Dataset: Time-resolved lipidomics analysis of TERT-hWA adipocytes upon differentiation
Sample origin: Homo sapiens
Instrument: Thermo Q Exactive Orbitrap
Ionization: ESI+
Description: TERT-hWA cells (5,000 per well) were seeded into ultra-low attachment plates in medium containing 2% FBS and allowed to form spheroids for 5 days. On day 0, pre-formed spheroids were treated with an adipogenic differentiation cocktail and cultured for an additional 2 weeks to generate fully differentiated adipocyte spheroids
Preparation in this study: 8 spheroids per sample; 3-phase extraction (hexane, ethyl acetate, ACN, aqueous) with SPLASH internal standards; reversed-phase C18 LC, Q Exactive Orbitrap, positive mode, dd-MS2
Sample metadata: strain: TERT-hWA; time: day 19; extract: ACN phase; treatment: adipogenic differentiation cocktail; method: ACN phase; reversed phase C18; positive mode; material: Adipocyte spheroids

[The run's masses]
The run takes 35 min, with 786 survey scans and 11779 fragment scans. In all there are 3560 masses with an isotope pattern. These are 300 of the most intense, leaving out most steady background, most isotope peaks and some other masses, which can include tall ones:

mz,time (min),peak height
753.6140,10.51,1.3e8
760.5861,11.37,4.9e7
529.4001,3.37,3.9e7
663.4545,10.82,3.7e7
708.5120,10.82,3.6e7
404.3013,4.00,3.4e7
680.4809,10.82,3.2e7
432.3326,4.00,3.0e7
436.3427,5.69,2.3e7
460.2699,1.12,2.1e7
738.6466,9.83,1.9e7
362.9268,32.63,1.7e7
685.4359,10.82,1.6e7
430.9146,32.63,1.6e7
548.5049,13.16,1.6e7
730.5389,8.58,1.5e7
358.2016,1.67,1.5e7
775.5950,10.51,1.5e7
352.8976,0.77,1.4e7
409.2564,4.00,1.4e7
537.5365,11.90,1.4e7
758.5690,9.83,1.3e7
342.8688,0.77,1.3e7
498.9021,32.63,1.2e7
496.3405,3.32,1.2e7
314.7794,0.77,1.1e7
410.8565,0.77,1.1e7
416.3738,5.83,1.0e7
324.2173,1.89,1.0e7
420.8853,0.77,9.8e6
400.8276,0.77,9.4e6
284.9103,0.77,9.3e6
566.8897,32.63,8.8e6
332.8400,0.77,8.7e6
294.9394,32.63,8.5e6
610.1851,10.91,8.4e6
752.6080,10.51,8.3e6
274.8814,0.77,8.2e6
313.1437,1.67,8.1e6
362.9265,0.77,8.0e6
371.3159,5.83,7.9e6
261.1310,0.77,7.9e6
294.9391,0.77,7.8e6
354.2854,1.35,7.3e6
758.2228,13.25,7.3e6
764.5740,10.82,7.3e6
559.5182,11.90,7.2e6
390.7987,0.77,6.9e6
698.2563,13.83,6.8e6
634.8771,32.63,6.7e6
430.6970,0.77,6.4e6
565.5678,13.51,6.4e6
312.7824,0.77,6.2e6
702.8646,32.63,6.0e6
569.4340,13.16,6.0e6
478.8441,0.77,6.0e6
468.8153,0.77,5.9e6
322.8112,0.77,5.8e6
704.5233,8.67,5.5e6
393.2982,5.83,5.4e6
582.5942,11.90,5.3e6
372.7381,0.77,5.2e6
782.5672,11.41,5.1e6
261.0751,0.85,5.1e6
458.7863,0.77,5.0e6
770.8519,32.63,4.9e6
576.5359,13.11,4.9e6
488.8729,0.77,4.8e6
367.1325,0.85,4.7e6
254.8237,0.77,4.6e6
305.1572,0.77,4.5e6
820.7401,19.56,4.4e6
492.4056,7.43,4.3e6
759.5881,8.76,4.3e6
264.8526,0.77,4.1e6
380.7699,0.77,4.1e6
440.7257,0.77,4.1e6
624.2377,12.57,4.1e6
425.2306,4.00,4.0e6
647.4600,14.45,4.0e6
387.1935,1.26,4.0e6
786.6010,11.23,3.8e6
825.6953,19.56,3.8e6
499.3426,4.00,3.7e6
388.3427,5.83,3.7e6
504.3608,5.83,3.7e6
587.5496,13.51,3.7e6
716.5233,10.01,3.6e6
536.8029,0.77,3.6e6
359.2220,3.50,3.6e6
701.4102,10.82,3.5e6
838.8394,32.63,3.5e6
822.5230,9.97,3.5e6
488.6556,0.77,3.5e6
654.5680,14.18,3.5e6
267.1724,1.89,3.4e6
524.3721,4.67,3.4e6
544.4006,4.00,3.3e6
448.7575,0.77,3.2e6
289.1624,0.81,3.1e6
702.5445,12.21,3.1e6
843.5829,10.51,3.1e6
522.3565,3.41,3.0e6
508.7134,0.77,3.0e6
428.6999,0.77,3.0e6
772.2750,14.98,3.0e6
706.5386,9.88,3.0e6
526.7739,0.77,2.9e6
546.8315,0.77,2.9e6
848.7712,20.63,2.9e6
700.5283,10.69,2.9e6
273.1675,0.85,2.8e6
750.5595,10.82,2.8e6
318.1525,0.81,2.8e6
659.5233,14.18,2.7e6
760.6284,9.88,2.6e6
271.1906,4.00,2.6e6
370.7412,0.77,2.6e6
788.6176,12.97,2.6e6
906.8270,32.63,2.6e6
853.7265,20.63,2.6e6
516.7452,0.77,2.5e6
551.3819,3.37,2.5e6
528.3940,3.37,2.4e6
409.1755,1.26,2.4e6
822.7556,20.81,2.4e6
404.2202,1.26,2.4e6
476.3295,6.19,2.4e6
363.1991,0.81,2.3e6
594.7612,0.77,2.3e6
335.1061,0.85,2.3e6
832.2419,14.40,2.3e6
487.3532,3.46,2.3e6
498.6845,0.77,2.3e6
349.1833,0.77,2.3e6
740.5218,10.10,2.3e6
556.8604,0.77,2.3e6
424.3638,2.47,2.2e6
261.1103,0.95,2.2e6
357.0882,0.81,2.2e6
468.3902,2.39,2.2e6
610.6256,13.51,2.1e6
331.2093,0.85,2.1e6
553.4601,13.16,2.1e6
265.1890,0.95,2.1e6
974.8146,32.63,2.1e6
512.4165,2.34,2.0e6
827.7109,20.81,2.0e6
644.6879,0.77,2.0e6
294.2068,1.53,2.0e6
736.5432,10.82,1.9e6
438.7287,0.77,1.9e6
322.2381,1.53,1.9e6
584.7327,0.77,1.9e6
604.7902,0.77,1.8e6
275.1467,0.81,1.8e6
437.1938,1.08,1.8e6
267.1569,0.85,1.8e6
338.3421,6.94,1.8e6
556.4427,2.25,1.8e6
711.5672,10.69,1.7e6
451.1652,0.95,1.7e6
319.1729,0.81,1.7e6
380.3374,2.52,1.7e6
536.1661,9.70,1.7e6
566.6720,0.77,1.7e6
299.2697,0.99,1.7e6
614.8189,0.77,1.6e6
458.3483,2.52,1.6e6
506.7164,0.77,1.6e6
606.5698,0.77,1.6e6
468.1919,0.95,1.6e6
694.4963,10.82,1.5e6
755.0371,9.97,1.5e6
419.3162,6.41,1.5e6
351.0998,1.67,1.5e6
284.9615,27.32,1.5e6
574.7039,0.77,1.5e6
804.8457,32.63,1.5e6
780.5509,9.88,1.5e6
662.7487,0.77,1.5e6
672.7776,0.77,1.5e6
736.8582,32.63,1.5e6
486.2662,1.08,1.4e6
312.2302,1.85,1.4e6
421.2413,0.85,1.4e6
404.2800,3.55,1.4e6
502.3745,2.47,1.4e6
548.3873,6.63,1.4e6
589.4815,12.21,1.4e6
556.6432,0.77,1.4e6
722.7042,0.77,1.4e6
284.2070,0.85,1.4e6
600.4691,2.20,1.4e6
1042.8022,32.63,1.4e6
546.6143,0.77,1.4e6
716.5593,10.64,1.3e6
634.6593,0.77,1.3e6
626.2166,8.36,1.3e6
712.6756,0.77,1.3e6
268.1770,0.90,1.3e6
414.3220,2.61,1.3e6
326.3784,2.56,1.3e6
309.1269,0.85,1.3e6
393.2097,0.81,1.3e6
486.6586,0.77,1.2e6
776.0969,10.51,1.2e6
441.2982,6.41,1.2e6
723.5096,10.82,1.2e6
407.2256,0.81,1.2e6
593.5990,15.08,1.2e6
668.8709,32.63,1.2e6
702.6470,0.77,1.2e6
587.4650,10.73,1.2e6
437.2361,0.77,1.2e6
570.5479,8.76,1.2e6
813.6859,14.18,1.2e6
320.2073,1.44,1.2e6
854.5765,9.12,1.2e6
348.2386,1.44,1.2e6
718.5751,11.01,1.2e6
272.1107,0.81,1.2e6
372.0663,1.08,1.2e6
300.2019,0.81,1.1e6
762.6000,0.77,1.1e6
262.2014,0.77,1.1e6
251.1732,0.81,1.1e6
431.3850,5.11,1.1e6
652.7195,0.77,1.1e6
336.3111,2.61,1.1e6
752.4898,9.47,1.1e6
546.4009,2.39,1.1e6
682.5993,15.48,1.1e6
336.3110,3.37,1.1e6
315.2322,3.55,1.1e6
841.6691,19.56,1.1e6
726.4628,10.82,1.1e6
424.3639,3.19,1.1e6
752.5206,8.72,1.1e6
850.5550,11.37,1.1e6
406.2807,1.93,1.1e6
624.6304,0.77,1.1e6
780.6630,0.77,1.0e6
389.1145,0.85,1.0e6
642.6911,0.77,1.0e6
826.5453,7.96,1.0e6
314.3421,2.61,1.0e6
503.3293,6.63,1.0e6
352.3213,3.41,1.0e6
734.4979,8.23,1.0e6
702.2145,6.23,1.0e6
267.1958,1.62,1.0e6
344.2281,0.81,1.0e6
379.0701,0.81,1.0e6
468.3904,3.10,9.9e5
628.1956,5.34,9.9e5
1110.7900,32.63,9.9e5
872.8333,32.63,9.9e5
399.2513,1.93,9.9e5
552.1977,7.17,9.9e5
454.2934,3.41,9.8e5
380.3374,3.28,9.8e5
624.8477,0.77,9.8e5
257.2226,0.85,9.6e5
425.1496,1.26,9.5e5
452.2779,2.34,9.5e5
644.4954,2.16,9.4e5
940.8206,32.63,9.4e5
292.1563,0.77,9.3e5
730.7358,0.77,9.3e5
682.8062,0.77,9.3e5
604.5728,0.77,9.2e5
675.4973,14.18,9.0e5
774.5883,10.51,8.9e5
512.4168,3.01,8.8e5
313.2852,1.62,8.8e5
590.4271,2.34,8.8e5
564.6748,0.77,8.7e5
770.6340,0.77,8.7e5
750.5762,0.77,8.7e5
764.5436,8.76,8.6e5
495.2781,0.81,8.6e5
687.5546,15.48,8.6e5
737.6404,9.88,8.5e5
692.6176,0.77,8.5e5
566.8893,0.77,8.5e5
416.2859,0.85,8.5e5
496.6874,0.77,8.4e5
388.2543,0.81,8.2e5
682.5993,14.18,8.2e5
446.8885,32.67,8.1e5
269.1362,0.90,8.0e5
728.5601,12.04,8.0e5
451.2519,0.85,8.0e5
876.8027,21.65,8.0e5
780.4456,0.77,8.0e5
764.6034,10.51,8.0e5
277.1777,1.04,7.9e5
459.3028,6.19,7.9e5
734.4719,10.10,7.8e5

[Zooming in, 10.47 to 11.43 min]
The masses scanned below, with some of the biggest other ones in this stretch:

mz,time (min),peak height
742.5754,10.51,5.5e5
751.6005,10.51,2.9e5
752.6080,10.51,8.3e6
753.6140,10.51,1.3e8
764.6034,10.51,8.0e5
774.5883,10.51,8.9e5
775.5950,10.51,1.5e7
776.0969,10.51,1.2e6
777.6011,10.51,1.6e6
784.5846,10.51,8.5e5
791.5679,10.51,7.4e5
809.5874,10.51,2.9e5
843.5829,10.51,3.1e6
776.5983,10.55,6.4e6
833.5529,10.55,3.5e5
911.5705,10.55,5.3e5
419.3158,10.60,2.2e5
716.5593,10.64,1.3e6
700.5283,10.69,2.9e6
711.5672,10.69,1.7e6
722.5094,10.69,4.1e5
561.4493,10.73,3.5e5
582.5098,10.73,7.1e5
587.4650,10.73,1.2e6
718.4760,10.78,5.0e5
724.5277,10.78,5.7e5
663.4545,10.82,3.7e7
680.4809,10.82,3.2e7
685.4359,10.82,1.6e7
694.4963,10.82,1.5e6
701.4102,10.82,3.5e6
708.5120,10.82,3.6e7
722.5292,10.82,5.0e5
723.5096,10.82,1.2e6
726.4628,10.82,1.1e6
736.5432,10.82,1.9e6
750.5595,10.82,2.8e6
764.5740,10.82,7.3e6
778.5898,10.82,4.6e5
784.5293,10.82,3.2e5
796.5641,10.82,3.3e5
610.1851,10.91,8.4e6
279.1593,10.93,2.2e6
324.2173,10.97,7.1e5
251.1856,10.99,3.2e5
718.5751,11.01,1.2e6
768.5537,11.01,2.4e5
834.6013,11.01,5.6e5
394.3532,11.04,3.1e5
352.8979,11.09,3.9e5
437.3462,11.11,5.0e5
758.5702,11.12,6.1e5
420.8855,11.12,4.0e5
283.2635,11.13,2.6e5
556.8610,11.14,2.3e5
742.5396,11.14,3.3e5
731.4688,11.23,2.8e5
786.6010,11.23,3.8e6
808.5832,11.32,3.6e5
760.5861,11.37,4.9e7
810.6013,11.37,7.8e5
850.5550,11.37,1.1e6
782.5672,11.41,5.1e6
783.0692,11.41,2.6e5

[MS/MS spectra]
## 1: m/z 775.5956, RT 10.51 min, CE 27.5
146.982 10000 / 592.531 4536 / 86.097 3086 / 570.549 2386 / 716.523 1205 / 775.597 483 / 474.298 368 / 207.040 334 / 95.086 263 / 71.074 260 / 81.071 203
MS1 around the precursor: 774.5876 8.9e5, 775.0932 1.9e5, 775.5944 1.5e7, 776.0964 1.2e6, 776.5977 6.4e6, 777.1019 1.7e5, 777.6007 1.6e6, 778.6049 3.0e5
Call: Losses from the precursor: C3H9N to 716.523. Low-mass fragments fit 86.097 C5H12N+. No formula scored well. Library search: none.

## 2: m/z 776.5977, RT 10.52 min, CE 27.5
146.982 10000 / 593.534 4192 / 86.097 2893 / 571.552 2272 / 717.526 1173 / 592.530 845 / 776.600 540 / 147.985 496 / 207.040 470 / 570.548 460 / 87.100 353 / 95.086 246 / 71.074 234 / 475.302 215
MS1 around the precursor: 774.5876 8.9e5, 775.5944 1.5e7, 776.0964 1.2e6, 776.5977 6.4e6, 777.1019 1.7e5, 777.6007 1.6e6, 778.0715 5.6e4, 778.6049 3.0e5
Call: Losses from the precursor: C3H9N to 717.526. Low-mass fragments fit 86.097 C5H12N+. No formula scored well. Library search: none.

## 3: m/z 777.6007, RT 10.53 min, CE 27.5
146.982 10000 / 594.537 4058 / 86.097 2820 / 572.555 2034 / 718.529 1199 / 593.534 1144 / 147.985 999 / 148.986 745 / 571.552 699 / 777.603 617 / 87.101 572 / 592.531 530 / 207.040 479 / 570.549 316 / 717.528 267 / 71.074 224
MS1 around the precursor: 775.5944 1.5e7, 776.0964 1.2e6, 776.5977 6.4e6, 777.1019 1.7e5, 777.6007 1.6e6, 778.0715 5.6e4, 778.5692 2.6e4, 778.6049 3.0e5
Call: Losses from the precursor: C3H9N to 718.529. Low-mass fragments fit 86.097 C5H12N+. No formula scored well. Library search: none.

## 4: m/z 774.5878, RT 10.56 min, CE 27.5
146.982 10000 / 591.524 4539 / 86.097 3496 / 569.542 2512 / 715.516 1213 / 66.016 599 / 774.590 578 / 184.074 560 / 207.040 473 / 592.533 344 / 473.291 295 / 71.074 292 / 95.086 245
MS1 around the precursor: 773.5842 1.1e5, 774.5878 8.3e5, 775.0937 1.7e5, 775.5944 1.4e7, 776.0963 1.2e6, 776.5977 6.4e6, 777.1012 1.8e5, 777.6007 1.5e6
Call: Losses from the precursor: C3H9N to 715.516. Low-mass fragments fit 86.097 C5H12N+. No formula scored well. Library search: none.

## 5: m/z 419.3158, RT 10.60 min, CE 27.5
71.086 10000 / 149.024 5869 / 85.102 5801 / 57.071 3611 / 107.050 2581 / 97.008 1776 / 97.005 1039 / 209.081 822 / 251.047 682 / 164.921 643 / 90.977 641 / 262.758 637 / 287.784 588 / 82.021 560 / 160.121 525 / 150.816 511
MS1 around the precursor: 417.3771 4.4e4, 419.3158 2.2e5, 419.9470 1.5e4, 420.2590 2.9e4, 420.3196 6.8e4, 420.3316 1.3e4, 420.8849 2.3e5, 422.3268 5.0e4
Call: Low-mass fragments fit 107.050 C7H7O+, 85.102 C6H13+. No formula scored well. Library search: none.

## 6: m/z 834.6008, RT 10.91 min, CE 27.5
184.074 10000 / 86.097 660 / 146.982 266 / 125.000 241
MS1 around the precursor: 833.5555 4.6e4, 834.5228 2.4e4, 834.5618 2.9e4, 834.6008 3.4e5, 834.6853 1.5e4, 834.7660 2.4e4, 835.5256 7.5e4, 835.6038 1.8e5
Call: Lipid PC 40:6 (C48H84NO8P, [M+H]+); chains and positions are not fixed.
Fragment ions: 86.097: C5H12N+; 184.074: C5H15NO4P+

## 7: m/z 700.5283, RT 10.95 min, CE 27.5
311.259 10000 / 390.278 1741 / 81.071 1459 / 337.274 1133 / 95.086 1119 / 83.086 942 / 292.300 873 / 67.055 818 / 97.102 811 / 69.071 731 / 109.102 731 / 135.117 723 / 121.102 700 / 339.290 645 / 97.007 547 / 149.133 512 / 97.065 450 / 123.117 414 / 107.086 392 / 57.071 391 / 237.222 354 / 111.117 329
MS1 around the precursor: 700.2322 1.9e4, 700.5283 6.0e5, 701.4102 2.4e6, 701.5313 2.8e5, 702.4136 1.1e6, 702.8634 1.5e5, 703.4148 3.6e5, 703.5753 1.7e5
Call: Lipid PE O-34:3 (C39H74NO7P, [M+H]+); chains and positions are not fixed.
Fragment ions: 67.055: C5H7+; 69.071: C5H9+; 81.071: C6H9+; 83.086: C6H11+; 95.086: C7H11+; 97.065: C6H9O+; 97.102: C7H13+; 109.102: C8H13+; 121.102: C9H13+; 123.117: C9H15+; 135.117: C10H15+; 149.133: C11H17+; 292.300: C20H38N+; 311.259: C19H35O3+; 337.274: C21H37O3+; 339.290: C21H39O3+; 390.278: C20H41NO4P+

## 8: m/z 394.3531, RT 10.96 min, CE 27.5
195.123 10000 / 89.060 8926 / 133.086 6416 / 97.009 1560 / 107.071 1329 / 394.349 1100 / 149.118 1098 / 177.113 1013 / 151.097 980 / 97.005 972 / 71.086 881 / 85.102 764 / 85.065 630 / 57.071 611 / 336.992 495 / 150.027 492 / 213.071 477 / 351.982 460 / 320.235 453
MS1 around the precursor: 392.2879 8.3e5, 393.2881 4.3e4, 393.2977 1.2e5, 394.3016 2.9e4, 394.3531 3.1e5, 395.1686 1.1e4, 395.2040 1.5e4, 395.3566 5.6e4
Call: Likely formula C21H44O5 ([M+NH4]+, ion C21H48NO5+). Likely class: Organooxygen compounds.
Possible structures for C21H44O5 [M+NH4]+ (probability): 0.13 2-[2-[2-(2-tridecoxyethoxy)ethoxy]ethoxy]ethanol, CCCCCCCCCCCCCOCCOCCOCCOCCO; 0.06 2-[2-[2-(2-tridecan-7-yloxyethoxy)ethoxy]ethoxy]ethanol, CCCCCCC(CCCCCC)OCCOCCOCCOCCO; 0.04 CCCCCCCCCCCC(C)OCCOCCOCCOCCO (in silico); 0.77 other
Fragment ions: 57.071: C4H9+; 71.086: C5H11+; 85.065: C5H9O+; 85.102: C6H13+; 107.071: C4H11O3+; 149.118: C7H17O3+; 151.097: C6H15O4+; 195.123: C8H19O5+ (loss of C13H29N)

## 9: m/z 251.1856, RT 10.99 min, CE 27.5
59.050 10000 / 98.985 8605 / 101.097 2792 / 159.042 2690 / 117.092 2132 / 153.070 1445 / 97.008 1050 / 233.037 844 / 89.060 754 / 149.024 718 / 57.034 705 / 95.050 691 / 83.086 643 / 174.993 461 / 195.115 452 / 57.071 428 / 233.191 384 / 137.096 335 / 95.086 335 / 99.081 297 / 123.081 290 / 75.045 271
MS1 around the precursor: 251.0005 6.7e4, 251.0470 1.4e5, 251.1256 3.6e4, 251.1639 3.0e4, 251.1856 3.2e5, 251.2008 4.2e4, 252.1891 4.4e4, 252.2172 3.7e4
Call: Likely formula C12H26O5 ([M+H]+, ion C12H27O5+).
Possible structures for C12H26O5 [M+H]+ (probability): 0.31 Tetrapropylene glycol, CC(O)COC(C)COC(C)COC(C)CO; 0.06 1-[2-[2-(2-hydroxypropoxy)propoxy]propoxy]propan-2-ol, CC(O)COCC(C)OCC(C)OCC(C)O; 0.05 3-[3-[3-(3-hydroxypropoxy)propoxy]propoxy]propan-1-ol, OCCCOCCCOCCCOCCCO; 0.03 CC(O)COC(C)COCC(C)OCC(C)O; 0.55 other
Fragment ions: 57.034: C3H5O+; 57.071: C4H9+ (loss of C8H18O5); 59.050: C3H7O+ (loss of C9H20O4); 83.086: C6H11+; 89.060: C4H9O2+ (loss of C8H18O3); 95.050: C6H7O+; 101.097: C6H13O+ (loss of C6H14O4); 117.092: C6H13O2+ (loss of C6H14O3)

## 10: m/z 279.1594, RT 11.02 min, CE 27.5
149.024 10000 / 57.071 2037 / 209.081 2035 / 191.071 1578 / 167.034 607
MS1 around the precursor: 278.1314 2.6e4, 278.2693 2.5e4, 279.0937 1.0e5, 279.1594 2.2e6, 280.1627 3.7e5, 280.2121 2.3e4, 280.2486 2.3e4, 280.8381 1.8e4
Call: Likely formula C16H22O4 ([M+H]+, ion C16H23O4+). Likely class: Benzene and substituted derivatives.
Possible structures for C16H22O4 [M+H]+ (probability): 0.06 2-O-pentan-2-yl 1-O-propyl benzene-1,2-dicarboxylate, CCCOC(=O)c1ccccc1C(=O)OC(C)CCC; 0.04 Dibutyl phthalate, CCCCOC(=O)c1ccccc1C(=O)OCCCC; 0.03 Diisobutyl phthalate, CC(C)COC(=O)c1ccccc1C(=O)OCC(C)C; 0.87 other
Fragment ions: 57.071: C4H9+; 149.024: C8H5O3+ (loss of C8H18O); 167.034: C8H7O4+ (loss of C8H16); 191.071: C11H11O3+ (loss of C5H12O); 209.081: C11H13O4+ (loss of C5H10)

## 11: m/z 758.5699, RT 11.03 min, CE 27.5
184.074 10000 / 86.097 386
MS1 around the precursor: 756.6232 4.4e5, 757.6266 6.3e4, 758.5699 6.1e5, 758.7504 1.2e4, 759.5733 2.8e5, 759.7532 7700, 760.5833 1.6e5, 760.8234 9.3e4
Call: Lipid PC 34:2 (C42H80NO8P, [M+H]+); chains and positions are not fixed.
Fragment ions: 184.074: C5H15NO4P+

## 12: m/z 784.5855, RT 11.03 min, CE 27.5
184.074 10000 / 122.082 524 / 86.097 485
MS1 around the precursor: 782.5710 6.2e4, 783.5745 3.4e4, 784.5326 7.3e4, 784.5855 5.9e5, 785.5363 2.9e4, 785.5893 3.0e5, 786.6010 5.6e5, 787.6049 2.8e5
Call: Likely formula C44H82NO8P ([M+H]+, ion C44H83NO8P+). Likely class: Glycerophospholipids.
Fragment ions: 86.097: C5H12N+; 122.082: C4H12NO3+; 184.074: C5H15NO4P+

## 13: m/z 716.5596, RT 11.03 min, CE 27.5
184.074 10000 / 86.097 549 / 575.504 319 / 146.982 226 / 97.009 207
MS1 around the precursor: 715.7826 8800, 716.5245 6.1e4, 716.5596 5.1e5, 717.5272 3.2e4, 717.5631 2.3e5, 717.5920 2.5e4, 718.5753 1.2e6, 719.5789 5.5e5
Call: Likely formula C40H78NO7P ([M+H]+, ion C40H79NO7P+).
Fragment ions: 86.097: C5H12N+; 184.074: C5H15NO4P+

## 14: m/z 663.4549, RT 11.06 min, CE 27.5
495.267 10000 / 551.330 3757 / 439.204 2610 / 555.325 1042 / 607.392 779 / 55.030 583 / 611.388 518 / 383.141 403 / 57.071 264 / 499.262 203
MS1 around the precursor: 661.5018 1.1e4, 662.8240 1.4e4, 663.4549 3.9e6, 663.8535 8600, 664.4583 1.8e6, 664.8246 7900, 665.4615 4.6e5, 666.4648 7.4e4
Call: [M+H]+, C42H63O4P, CC(C)(C)c1ccc(OP(=O)(Oc2ccc(C(C)(C)C)cc2C(C)(C)C)Oc2ccc(C(C)(C)C)cc2C(C)(C)C)c(C(C)(C)C)c1, Tris(2,4-di-tert-butylphenyl)phosphate [level 2].
Fragment ions: 383.141: C22H24O4P+; 439.204: C26H32O4P+; 495.267: C30H40O4P+ (loss of C12H24); 551.330: C34H48O4P+ (loss of C8H16); 607.392: C38H56O4P+ (loss of C4H8)

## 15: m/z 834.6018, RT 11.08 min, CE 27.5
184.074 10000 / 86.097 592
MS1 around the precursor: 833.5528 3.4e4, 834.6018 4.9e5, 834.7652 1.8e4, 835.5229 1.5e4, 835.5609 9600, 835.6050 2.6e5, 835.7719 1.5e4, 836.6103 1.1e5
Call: Likely formula C48H84NO8P ([M+H]+, ion C48H85NO8P+).
Fragment ions: 86.097: C5H12N+; 184.074: C5H15NO4P+

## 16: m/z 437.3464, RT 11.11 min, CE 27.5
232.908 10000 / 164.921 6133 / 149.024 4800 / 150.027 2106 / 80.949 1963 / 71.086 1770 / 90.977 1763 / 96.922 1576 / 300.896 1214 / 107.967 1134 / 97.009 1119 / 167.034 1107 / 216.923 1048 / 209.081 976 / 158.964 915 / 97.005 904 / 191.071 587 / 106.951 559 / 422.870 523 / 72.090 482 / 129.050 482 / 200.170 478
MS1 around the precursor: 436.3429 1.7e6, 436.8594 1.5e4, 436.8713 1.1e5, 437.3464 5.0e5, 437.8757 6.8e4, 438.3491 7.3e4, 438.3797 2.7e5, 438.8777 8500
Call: Composition C26H46NO4+; not identified further. What was isolated is the M+1 isotope of that ion.

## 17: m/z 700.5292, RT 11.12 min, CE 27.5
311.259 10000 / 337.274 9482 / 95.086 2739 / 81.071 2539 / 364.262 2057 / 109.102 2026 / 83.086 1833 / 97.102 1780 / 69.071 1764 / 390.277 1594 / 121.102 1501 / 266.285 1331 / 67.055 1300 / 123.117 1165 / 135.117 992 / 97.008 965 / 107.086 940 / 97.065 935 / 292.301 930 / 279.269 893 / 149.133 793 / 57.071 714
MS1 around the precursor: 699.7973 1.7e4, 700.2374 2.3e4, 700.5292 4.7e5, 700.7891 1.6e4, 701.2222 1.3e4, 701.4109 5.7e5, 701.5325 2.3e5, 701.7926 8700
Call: Lipid PE O-34:3 (C39H74NO7P, [M+H]+); chains and positions are not fixed.
Fragment ions: 57.071: C4H9+; 67.055: C5H7+; 69.071: C5H9+; 81.071: C6H9+; 83.086: C6H11+; 95.086: C7H11+; 97.065: C6H9O+; 97.102: C7H13+; 107.086: C8H11+; 109.102: C8H13+; 121.102: C9H13+; 123.117: C9H15+; 135.117: C10H15+; 149.133: C11H17+; 266.285: C18H36N+; 279.269: C19H35O+; 292.301: C20H38N+; 311.259: C19H35O3+; 337.274: C21H37O3+; 364.262: C18H39NO4P+; 390.277: C20H41NO4P+

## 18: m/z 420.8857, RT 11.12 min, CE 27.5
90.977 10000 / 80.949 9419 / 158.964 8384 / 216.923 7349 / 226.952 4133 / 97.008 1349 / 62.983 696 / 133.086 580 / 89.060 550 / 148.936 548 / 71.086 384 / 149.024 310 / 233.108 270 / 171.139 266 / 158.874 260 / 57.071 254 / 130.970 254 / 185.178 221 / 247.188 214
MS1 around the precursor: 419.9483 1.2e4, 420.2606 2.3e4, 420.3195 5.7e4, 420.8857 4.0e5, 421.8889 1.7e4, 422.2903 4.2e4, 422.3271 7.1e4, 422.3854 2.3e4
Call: Likely inorganic or metal-containing ion.

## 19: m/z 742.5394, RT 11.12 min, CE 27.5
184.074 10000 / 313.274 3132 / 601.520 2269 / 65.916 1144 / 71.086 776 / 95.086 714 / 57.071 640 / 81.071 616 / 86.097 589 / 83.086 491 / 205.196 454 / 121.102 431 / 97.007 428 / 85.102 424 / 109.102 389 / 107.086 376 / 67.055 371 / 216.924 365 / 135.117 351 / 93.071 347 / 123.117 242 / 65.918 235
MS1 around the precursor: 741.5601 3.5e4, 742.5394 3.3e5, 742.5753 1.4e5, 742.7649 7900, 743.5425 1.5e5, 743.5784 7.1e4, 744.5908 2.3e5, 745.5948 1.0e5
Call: Composition C41H77NO8P+; not identified further. Likely class: Glycerophospholipids.
Fragment ions: 57.071: C4H9+; 71.086: C5H11+; 81.071: C6H9+; 83.086: C6H11+; 85.102: C6H13+; 86.097: C5H12N+; 95.086: C7H11+; 121.102: C9H13+; 184.074: C5H15NO4P+; 205.196: C15H25+; 313.274: C19H37O3+; 601.520: C39H69O4+ (loss of C2H8NO4P)

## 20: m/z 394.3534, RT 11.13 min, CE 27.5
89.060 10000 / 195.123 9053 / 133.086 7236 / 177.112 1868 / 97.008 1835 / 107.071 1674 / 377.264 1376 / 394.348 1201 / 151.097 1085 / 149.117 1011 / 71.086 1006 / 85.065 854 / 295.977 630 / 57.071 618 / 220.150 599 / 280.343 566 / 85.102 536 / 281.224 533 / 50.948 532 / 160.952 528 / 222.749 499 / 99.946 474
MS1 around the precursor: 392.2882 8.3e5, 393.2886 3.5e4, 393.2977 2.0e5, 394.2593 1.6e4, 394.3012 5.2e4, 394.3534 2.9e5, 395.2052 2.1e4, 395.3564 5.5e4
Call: Likely formula C21H44O5 ([M+NH4]+, ion C21H48NO5+). Likely class: Organooxygen compounds.
Possible structures for C21H44O5 [M+NH4]+ (probability): 0.13 2-[2-[2-(2-tridecoxyethoxy)ethoxy]ethoxy]ethanol, CCCCCCCCCCCCCOCCOCCOCCOCCO; 0.06 2-[2-[2-(2-tridecan-7-yloxyethoxy)ethoxy]ethoxy]ethanol, CCCCCCC(CCCCCC)OCCOCCOCCOCCO; 0.04 CCCCCCCCCCCC(C)OCCOCCOCCOCCO (in silico); 0.77 other
Fragment ions: 57.071: C4H9+; 71.086: C5H11+; 85.065: C5H9O+; 85.102: C6H13+; 107.071: C4H11O3+; 149.117: C7H17O3+; 151.097: C6H15O4+; 195.123: C8H19O5+ (loss of C13H29N)

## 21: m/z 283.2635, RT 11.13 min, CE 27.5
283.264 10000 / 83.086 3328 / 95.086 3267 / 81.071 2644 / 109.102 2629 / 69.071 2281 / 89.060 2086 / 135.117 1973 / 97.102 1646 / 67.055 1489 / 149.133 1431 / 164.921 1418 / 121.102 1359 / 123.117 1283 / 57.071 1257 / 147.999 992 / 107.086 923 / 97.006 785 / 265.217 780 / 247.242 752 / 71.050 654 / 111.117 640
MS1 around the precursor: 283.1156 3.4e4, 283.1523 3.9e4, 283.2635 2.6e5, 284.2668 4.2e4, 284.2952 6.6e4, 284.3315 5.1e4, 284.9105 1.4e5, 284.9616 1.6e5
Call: Likely formula C18H34O2 ([M+H]+, ion C18H35O2+).
Fragment ions: 57.071: C4H9+; 67.055: C5H7+; 69.071: C5H9+; 71.050: C4H7O+; 81.071: C6H9+; 83.086: C6H11+; 95.086: C7H11+ (loss of C11H24O2); 97.102: C7H13+ (loss of C11H22O2); 107.086: C8H11+; 109.102: C8H13+ (loss of C10H22O2); 111.117: C8H15+ (loss of C10H20O2); 121.102: C9H13+; 123.117: C9H15+ (loss of C9H20O2); 135.117: C10H15+; 149.133: C11H17+; 247.242: C18H31+ (loss of 2 H2O); 283.264: C18H35O2+ (precursor)

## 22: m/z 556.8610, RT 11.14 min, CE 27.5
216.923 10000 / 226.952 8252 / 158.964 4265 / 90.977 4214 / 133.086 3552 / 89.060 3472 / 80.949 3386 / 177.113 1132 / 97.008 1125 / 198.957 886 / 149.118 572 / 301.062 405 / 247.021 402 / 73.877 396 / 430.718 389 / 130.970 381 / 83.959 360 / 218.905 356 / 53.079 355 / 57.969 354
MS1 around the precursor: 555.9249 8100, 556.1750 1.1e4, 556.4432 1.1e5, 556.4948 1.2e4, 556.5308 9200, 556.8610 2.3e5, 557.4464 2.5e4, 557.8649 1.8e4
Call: Likely inorganic or metal-containing ion.

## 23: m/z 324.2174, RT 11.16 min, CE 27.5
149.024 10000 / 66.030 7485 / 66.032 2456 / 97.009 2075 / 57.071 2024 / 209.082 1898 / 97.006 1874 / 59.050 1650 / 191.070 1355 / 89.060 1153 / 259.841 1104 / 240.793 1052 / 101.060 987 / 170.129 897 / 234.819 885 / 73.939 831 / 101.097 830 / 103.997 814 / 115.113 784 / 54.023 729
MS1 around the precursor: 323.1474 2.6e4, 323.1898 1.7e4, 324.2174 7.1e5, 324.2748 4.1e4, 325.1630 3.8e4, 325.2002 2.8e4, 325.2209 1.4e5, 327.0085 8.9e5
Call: Composition C18H30NO4+; not identified further. This scan alone may not settle the call.

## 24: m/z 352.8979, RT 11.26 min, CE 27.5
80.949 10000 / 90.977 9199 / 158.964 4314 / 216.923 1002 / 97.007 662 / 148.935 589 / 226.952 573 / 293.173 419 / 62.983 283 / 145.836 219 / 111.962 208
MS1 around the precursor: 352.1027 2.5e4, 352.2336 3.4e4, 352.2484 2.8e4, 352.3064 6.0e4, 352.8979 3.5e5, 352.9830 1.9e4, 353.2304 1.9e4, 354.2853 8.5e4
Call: Likely inorganic or metal-containing ion.

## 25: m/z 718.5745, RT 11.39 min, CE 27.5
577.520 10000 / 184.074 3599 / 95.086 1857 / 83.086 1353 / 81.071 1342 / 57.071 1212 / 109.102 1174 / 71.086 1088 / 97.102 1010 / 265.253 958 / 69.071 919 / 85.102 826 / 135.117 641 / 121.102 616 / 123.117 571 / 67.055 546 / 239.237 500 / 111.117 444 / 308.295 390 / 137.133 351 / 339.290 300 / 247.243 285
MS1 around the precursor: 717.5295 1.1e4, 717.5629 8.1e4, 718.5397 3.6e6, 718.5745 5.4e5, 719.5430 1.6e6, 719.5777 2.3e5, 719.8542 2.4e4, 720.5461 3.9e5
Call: Likely formula C40H80NO7P ([M+H]+, ion C40H81NO7P+). Likely class: Glycerophospholipids. This scan alone may not settle the call. The spectrum may be mixed.
Fragment ions: 57.071: C4H9+; 67.055: C5H7+; 69.071: C5H9+; 71.086: C5H11+; 81.071: C6H9+; 83.086: C6H11+; 85.102: C6H13+; 95.086: C7H11+; 97.102: C7H13+; 109.102: C8H13+; 111.117: C8H15+; 121.102: C9H13+; 123.117: C9H15+; 135.117: C10H15+; 184.074: C5H15NO4P+; 239.237: C16H31O+; 265.253: C18H33O+; 577.520: C37H69O4+

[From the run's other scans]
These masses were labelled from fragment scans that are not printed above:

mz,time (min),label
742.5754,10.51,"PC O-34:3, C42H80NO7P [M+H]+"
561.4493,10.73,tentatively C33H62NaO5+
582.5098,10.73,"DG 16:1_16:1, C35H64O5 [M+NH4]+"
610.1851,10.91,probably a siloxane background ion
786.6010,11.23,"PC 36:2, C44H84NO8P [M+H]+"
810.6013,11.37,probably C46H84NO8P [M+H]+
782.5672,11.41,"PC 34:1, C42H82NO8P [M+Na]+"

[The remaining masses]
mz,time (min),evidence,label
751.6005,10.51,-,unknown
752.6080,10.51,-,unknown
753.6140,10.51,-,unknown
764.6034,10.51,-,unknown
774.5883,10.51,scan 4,unknown
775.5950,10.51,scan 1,unknown
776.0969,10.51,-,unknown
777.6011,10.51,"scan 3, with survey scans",probably an isotope peak of 775.5950
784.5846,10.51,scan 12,probably C44H82NO8P [M+H]+
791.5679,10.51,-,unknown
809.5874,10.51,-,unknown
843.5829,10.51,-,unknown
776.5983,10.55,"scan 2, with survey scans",probably an isotope peak of 775.5950
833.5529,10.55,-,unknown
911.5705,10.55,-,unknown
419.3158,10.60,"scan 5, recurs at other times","unknown (perhaps background, or a peak's tail)"
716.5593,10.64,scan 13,probably C40H78NO7P [M+H]+
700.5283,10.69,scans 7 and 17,"PE O-34:3, C39H74NO7P [M+H]+"
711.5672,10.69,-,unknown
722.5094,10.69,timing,probably [M+Na]+ of the molecule that gives 700.5283 (PE O-34:3)
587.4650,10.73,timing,probably [M+Na]+ of the molecule that gives 582.5098 (DG 16:1_16:1)
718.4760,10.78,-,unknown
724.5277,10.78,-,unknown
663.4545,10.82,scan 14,"putatively Tris(2,4-di-tert-butylphenyl)phosphate, C42H63O4P [M+H]+, usually a lab contaminant"
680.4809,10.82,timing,"probably [M+NH4]+ of the molecule that gives 663.4545 (putatively Tris(2,4-di-tert-butylphenyl)phosphate), usually a lab contaminant"
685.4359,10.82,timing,"probably [M+Na]+ of the molecule that gives 663.4545 (putatively Tris(2,4-di-tert-butylphenyl)phosphate), usually a lab contaminant"
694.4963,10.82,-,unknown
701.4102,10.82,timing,"probably [M+K]+ of the molecule that gives 663.4545 (putatively Tris(2,4-di-tert-butylphenyl)phosphate), usually a lab contaminant"
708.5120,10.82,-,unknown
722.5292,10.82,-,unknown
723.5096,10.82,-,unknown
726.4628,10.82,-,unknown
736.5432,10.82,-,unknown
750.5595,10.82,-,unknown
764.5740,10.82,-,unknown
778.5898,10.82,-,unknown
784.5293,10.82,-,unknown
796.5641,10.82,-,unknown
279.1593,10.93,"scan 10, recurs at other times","probably C16H22O4 [M+H]+ (perhaps background, or a peak's tail)"
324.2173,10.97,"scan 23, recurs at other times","probably C18H30NO4+ (perhaps background, or a peak's tail)"
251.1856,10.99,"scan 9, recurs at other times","probably C12H26O5 [M+H]+ (perhaps background, or a peak's tail)"
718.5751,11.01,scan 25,probably C40H80NO7P [M+H]+ (the spectrum may be mixed)
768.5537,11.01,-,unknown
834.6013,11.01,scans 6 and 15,"PC 40:6, C48H84NO8P [M+H]+"
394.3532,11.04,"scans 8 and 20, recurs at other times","probably C21H44O5 [M+NH4]+ (perhaps background, or a peak's tail)"
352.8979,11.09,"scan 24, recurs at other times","probably an inorganic or metal-containing ion (perhaps background, or a peak's tail)"
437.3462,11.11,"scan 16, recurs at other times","perhaps an isotope peak of C26H46NO4+ (perhaps background, or a peak's tail)"
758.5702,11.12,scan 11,"PC 34:2, C42H80NO8P [M+H]+"
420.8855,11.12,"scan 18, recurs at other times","probably an inorganic or metal-containing ion (perhaps background, or a peak's tail)"
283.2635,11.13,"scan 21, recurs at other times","probably C18H34O2 [M+H]+ (perhaps background, or a peak's tail)"
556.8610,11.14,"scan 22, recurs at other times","probably an inorganic or metal-containing ion (perhaps background, or a peak's tail)"
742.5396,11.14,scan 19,C41H77NO8P+
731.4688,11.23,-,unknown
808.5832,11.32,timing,probably [M+Na]+ of the molecule that gives 786.6010 (PC 36:2)
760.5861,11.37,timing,probably [M+H]+ of the molecule that gives 782.5672 (PC 34:1)
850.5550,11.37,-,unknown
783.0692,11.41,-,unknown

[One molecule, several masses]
- At 10.69 min, 2 masses probably come from one molecule, PE O-34:3 (C39H74NO7P): 700.5283 [M+H]+ and 722.5094 [M+Na]+.
- At 10.73 min, 2 masses probably come from one molecule, DG 16:1_16:1 (C35H64O5): 582.5098 [M+NH4]+ and 587.4650 [M+Na]+.
- At 10.82 min, 4 masses probably come from one molecule, putatively Tris(2,4-di-tert-butylphenyl)phosphate (C42H63O4P), usually a lab contaminant: 663.4545 [M+H]+, 685.4359 [M+Na]+, 680.4809 [M+NH4]+ and 701.4102 [M+K]+.
- At 11.23 min, 2 masses probably come from one molecule, PC 36:2 (C44H84NO8P): 786.6010 [M+H]+ and 808.5832 [M+Na]+.
- At 11.41 min, 2 masses probably come from one molecule, PC 34:1 (C42H82NO8P): 782.5672 [M+Na]+ and 760.5861 [M+H]+.